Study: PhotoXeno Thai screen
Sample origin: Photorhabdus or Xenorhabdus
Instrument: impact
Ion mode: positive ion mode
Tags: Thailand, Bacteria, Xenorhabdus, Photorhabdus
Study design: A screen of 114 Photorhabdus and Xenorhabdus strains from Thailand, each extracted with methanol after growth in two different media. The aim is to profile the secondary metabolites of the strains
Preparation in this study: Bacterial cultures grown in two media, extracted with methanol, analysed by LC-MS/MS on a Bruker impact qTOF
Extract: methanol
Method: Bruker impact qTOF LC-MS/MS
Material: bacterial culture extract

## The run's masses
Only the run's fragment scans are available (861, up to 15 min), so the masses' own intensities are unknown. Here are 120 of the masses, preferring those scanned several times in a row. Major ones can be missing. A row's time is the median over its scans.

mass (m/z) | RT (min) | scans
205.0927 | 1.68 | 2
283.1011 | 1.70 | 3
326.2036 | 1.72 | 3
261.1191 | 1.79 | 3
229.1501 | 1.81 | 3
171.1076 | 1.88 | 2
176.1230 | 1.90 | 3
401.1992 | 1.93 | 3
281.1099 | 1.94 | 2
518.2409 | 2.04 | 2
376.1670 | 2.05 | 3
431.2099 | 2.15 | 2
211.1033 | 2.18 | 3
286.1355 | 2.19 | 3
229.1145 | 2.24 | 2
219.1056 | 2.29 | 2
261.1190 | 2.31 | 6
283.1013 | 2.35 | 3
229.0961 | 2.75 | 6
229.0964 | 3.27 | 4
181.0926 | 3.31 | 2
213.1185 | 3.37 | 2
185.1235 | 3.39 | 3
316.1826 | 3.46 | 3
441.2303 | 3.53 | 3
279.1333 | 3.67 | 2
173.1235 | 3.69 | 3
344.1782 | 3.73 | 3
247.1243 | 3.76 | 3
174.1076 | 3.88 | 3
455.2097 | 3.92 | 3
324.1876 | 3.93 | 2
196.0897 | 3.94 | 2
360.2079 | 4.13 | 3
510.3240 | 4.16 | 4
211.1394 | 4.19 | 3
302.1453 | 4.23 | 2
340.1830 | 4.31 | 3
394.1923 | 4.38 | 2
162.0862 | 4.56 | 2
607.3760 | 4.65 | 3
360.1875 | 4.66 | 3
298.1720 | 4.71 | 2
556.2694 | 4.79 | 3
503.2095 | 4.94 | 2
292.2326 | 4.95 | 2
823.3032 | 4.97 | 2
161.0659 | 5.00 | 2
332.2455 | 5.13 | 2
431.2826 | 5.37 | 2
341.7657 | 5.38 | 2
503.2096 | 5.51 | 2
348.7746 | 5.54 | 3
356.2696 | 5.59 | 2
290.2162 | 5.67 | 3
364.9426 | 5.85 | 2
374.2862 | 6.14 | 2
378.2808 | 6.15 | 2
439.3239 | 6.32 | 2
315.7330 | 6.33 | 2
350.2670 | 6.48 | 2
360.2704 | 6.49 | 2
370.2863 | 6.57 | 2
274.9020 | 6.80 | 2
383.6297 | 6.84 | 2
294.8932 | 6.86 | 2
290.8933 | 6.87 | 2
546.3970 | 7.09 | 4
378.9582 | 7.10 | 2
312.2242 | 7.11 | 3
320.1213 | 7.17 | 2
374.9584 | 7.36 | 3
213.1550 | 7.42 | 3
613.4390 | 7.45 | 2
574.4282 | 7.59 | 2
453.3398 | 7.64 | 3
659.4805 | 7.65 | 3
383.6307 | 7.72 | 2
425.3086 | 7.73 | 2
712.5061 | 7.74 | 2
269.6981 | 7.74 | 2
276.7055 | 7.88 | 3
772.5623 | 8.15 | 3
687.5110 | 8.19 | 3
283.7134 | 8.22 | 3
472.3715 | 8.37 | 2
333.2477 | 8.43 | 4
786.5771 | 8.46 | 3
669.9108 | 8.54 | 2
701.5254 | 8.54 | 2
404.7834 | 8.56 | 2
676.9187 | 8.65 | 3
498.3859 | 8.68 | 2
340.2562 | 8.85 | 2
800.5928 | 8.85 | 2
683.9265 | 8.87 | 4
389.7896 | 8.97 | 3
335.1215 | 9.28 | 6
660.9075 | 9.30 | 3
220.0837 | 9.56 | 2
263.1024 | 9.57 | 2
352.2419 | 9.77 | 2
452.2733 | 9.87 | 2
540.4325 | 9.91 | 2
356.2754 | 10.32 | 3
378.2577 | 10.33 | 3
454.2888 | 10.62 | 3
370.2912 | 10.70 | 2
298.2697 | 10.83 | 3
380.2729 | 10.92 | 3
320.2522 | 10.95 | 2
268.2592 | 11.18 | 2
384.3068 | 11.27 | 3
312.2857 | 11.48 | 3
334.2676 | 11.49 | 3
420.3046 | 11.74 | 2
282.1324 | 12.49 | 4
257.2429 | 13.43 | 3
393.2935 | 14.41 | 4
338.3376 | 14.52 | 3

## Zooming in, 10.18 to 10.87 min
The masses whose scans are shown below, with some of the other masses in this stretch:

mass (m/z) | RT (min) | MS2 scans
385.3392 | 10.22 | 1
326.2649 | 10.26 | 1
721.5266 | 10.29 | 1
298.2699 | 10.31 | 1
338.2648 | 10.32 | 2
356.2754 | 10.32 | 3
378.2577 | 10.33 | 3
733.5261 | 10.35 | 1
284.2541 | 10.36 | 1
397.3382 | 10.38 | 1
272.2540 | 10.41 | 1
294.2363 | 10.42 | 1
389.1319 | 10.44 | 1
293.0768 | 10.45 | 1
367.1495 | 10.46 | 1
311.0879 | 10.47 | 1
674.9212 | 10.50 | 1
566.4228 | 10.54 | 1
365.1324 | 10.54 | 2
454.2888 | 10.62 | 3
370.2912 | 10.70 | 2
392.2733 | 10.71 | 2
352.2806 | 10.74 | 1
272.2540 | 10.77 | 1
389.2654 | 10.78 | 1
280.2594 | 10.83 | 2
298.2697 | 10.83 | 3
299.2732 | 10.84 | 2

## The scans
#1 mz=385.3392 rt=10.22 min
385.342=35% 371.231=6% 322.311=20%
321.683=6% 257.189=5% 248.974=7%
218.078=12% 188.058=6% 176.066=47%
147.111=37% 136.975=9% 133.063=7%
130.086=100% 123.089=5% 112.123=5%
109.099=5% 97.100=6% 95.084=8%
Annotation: Best ion formula, uncertain: C22H45N2O3+. Estimated probability 0.59.
Possible structures for C22H44N2O3 [M+H]+ (probability): 0.19 2-amino-6-(hexadecanoylamino)hexanoic acid, CCCCCCCCCCCCCCCC(=O)NCCCCC(N)C(=O)O; 0.05 Lys-C16:0, CCCCCCCCCCCCCCCC(=O)NC(CCCCN)C(=O)O; 0.76 something else
Assigned peaks: 385.342: precursor; 322.311: C21H40NO+ loss of CH5NO2; 147.111: C6H15N2O2+; 133.063: C9H9O+; 130.086: C6H12NO2+; 109.099: C8H13+; 97.100: C7H13+; 95.084: C7H11+

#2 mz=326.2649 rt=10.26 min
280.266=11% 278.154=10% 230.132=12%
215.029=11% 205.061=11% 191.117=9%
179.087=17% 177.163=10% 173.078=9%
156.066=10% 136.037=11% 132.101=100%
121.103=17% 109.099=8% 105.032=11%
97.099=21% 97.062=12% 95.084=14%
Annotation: Best ion formula, uncertain: C19H36NO3+. This scan alone may not settle the call. Estimated probability 0.82.
Assigned peaks: 177.163: C13H21+; 156.066: C7H10NO3+; 132.101: C6H14NO2+; 109.099: C8H13+; 105.032: C7H5O+; 97.099: C7H13+; 95.084: C7H11+

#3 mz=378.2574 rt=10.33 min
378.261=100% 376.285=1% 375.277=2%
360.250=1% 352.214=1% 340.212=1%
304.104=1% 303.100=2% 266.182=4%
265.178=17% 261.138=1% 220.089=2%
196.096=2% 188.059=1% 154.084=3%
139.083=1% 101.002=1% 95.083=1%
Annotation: Best ion formula, uncertain: C20H37NNaO4+. Another ion of the same compound would help confirm this. Estimated probability 0.77.
Assigned peaks: 378.261: precursor; 360.250: C20H35NNaO3+ loss of H2O; 196.096: C10H14NO3+

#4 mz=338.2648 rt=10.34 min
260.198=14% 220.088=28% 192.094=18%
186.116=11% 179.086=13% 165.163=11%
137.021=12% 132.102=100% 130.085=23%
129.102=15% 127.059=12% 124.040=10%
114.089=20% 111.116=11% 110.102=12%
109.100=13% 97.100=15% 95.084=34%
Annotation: Ion formula C20H36NO3+; adduct and structure open. This scan alone may not settle the call. Estimated probability 0.94.
Assigned peaks: 260.198: C17H26NO+; 165.163: C12H21+; 137.021: C7H5O3+; 132.102: C6H14NO2+; 130.085: C6H12NO2+; 124.040: C6H6NO2+; 114.089: C6H12NO+; 111.116: C8H15+; 109.100: C8H13+; 97.100: C7H13+; 95.084: C7H11+

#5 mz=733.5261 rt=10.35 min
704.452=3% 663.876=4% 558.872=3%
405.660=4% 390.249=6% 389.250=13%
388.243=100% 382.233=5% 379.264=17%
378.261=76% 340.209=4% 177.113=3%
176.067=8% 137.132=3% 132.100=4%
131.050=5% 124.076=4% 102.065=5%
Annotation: Ion C40H74N2NaO8+, likely [2M+Na]+ of C20H37NO4; structure open. Estimated probability 0.88. Likely class: Carboxylic acids and derivatives. Another ion of the same compound would help confirm this.
Assigned peaks: 176.067: C8H11NNaO2+; 131.050: C9H7O+; 124.076: C7H10NO+

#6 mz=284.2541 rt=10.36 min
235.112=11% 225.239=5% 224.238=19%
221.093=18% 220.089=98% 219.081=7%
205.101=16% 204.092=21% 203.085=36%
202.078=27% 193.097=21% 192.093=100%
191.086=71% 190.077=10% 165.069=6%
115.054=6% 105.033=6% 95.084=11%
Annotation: Best ion formula, uncertain: C17H34NO2+. This scan alone may not settle the call. Some main peaks are unassigned, so the spectrum may be mixed.

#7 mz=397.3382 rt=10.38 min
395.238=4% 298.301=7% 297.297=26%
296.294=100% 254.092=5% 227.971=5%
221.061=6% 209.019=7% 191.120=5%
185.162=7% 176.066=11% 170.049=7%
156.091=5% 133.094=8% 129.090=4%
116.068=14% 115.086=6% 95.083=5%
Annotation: Ion C23H45N2O3+, likely [M+H]+ of C23H44N2O3; structure open. Estimated probability 0.83. Likely class: Carboxylic acids and derivatives. This scan alone may not settle the call.
Assigned peaks: 296.294: C19H38NO+; 185.162: C10H21N2O+; 133.094: C5H13N2O2+; 115.086: C5H11N2O+

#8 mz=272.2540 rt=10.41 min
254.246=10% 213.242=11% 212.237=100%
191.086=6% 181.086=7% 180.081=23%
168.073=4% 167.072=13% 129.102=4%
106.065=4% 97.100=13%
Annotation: Mass differences fit H2O to 254.246. Low-mass fragments fit 97.100 C7H13+. Ranked ion formulas (unconfirmed): C16H34NO2+ 0.48. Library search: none.

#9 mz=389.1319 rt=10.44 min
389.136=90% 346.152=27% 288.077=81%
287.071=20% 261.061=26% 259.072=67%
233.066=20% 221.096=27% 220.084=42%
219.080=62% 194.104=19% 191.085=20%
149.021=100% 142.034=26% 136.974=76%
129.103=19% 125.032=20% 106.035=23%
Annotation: No formula scored well. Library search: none.

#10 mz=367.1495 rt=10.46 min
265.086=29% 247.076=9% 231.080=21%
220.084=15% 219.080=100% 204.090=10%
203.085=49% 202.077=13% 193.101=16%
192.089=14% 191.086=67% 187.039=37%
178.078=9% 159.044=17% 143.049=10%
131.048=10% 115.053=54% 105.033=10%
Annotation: Ion C22H23O5+, likely [M+H]+ of C22H22O5; structure open. Estimated probability 0.81.
Assigned peaks: 265.086: C17H13O3+; 247.076: C17H11O2+; 231.080: C17H11O+; 219.080: C16H11O+; 203.085: C16H11+; 193.101: C15H13+; 191.086: C15H11+; 187.039: C11H7O3+; 159.044: C10H7O2+; 143.049: C10H7O+; 131.048: C9H7O+; 115.053: C9H7+; 105.033: C7H5O+

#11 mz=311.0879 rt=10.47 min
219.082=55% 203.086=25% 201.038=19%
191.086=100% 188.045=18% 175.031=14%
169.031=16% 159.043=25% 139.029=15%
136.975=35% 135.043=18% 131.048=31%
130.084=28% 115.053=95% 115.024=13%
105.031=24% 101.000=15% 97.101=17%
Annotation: Best ion formula, uncertain: C18H15O5+. Estimated probability 0.71.
Possible structures for C18H14O5 [M+H]+ (probability): 0.11 Phlebiopsin A, O=C1C(c2ccccc2)=C(O)C(O)(C(=O)c2ccccc2)C1O; 0.04 2,5-diphenyl-3H-furan-2,3-dicarboxylic acid, O=C(O)C1C=C(c2ccccc2)OC1(C(=O)O)c1ccccc1; 0.85 something else
Assigned peaks: 219.082: C16H11O+ loss of C2H4O4; 203.086: C16H11+; 191.086: C15H11+; 159.043: C10H7O2+; 135.043: C8H7O2+; 131.048: C9H7O+; 115.053: C9H7+; 105.031: C7H5O+

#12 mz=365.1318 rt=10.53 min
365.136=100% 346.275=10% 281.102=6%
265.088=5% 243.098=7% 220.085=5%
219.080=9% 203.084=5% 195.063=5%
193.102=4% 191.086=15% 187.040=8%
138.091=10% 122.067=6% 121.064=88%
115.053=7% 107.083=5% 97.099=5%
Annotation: Ranked ion formulas (unconfirmed): C17H21N2O7+ 0.44. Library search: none.

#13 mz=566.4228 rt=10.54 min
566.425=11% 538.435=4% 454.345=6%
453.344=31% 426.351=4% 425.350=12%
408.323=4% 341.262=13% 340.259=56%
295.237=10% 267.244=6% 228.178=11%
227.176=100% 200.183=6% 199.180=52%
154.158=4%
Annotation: Ion C30H56N5O5+, likely [M+H]+ of C30H55N5O5; structure open. Estimated probability 0.99. Likely class: Carboxylic acids and derivatives.
Possible structures for C30H55N5O5 [M+H]+ (probability): 0.19 CC(C)CC1NC(=O)C(CC(C)C)NC(=O)C(CC(C)C)NC(=O)C(CC(C)C)NC(=O)C(CC(C)C)NC1=O; 0.13 Viscumamide, CCC(C)C1NC(=O)C(CC(C)C)NC(=O)C(C(C)CC)NC(=O)C(CC(C)C)NC(=O)C(CC(C)C)NC1=O; 0.07 Clavatustide C, CCC(C)C1NC(=O)C(CC(C)C)NC(=O)C(CC(C)C)NC(=O)C(CC(C)C)NC(=O)C(C(C)CC)NC1=O; 0.07 Cyclo-(L-Ile-Leu-Leu-Leu-Leu), CCC(C)C1NC(=O)C(CC(C)C)NC(=O)C(CC(C)C)NC(=O)C(CC(C)C)NC(=O)C(CC(C)C)NC1=O; 0.54 something else
Assigned peaks: 566.425: precursor; 538.435: C29H56N5O4+ loss of CO; 340.259: C18H34N3O3+; 267.244: C16H31N2O+; 199.180: C11H23N2O+; 154.158: C10H20N+

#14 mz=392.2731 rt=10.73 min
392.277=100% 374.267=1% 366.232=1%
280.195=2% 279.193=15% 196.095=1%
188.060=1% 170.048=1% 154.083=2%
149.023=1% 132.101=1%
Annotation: Ion C21H39NNaO4+, likely [M+Na]+ of C21H39NO4; structure open. Estimated probability 0.75. Likely class: Carboxylic acids and derivatives. Another ion of the same compound would help confirm this.
Assigned peaks: 392.277: precursor; 374.267: C21H37NNaO3+ loss of H2O; 154.083: C6H13NNaO2+; 132.101: C6H14NO2+

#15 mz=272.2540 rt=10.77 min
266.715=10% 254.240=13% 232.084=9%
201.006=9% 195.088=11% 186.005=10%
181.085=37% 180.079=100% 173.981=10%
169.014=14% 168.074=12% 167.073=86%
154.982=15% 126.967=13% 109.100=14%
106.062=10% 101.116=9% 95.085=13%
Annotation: Best ion formula, uncertain: C16H34NO2+. This scan alone may not settle the call. Some main peaks are unassigned, so the spectrum may be mixed.

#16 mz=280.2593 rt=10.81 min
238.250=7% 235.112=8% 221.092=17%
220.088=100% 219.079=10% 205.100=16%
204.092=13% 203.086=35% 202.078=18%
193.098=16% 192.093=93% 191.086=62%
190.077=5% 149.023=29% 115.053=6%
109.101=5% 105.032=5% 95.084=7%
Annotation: Best ion formula, uncertain: C18H34NO+. This scan alone may not settle the call. Some main peaks are unassigned, so the spectrum may be mixed.

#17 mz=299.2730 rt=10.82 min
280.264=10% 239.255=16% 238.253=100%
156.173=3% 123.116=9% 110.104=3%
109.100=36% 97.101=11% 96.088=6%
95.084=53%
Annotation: Ion C18H36NO2+, likely [M+H]+ of C18H35NO2; structure open. What was isolated is the M+1 isotope of that ion. Estimated probability 0.83.

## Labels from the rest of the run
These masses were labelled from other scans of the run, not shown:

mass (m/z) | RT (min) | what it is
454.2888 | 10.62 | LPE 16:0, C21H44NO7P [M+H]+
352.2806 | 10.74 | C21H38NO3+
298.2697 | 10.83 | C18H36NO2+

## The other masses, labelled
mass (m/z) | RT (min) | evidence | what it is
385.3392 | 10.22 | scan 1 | tentatively C22H45N2O3+
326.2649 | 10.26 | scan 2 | tentatively C19H36NO3+
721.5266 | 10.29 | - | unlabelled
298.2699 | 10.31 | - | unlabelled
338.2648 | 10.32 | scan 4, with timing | probably [M+H-H2O]+ of the molecule that gives 733.5261 (C20H37NO4)
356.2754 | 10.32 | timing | probably [M+H]+ of the molecule that gives 733.5261 (C20H37NO4)
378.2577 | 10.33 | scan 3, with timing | probably [M+Na]+ of the molecule that gives 733.5261 (C20H37NO4)
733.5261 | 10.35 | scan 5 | probably C20H37NO4 [2M+Na]+
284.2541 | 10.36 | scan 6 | tentatively C17H34NO2+ (the spectrum may be mixed)
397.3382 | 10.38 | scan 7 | probably C23H44N2O3 [M+H]+
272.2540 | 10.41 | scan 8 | unlabelled
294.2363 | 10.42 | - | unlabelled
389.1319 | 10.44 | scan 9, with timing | probably [M+Na]+ of the molecule that gives 367.1495 (C22H22O5)
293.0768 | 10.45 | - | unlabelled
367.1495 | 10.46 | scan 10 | probably C22H22O5 [M+H]+
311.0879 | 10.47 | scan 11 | tentatively C18H15O5+
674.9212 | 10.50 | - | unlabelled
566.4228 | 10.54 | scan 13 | probably C30H55N5O5 [M+H]+
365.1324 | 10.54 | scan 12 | unlabelled
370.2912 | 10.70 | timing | probably [M+H]+ of the molecule that gives 392.2733 (C21H39NO4)
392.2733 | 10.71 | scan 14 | probably C21H39NO4 [M+Na]+
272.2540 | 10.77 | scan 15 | tentatively C16H34NO2+ (the spectrum may be mixed)
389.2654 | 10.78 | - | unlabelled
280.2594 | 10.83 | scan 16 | tentatively C18H34NO+ (the spectrum may be mixed)
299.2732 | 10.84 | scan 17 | perhaps an isotope peak of C18H36NO2+

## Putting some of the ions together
- At 10.35 min, 4 masses probably come from one molecule, C20H37NO4: 733.5261 [2M+Na]+, 356.2754 [M+H]+, 378.2577 [M+Na]+ and 338.2648 [M+H-H2O]+.
- At 10.46 min, 2 masses probably come from one molecule, C22H22O5: 367.1495 [M+H]+ and 389.1319 [M+Na]+.
- At 10.71 min, 2 masses probably come from one molecule, C21H39NO4: 392.2733 [M+Na]+ and 370.2912 [M+H]+.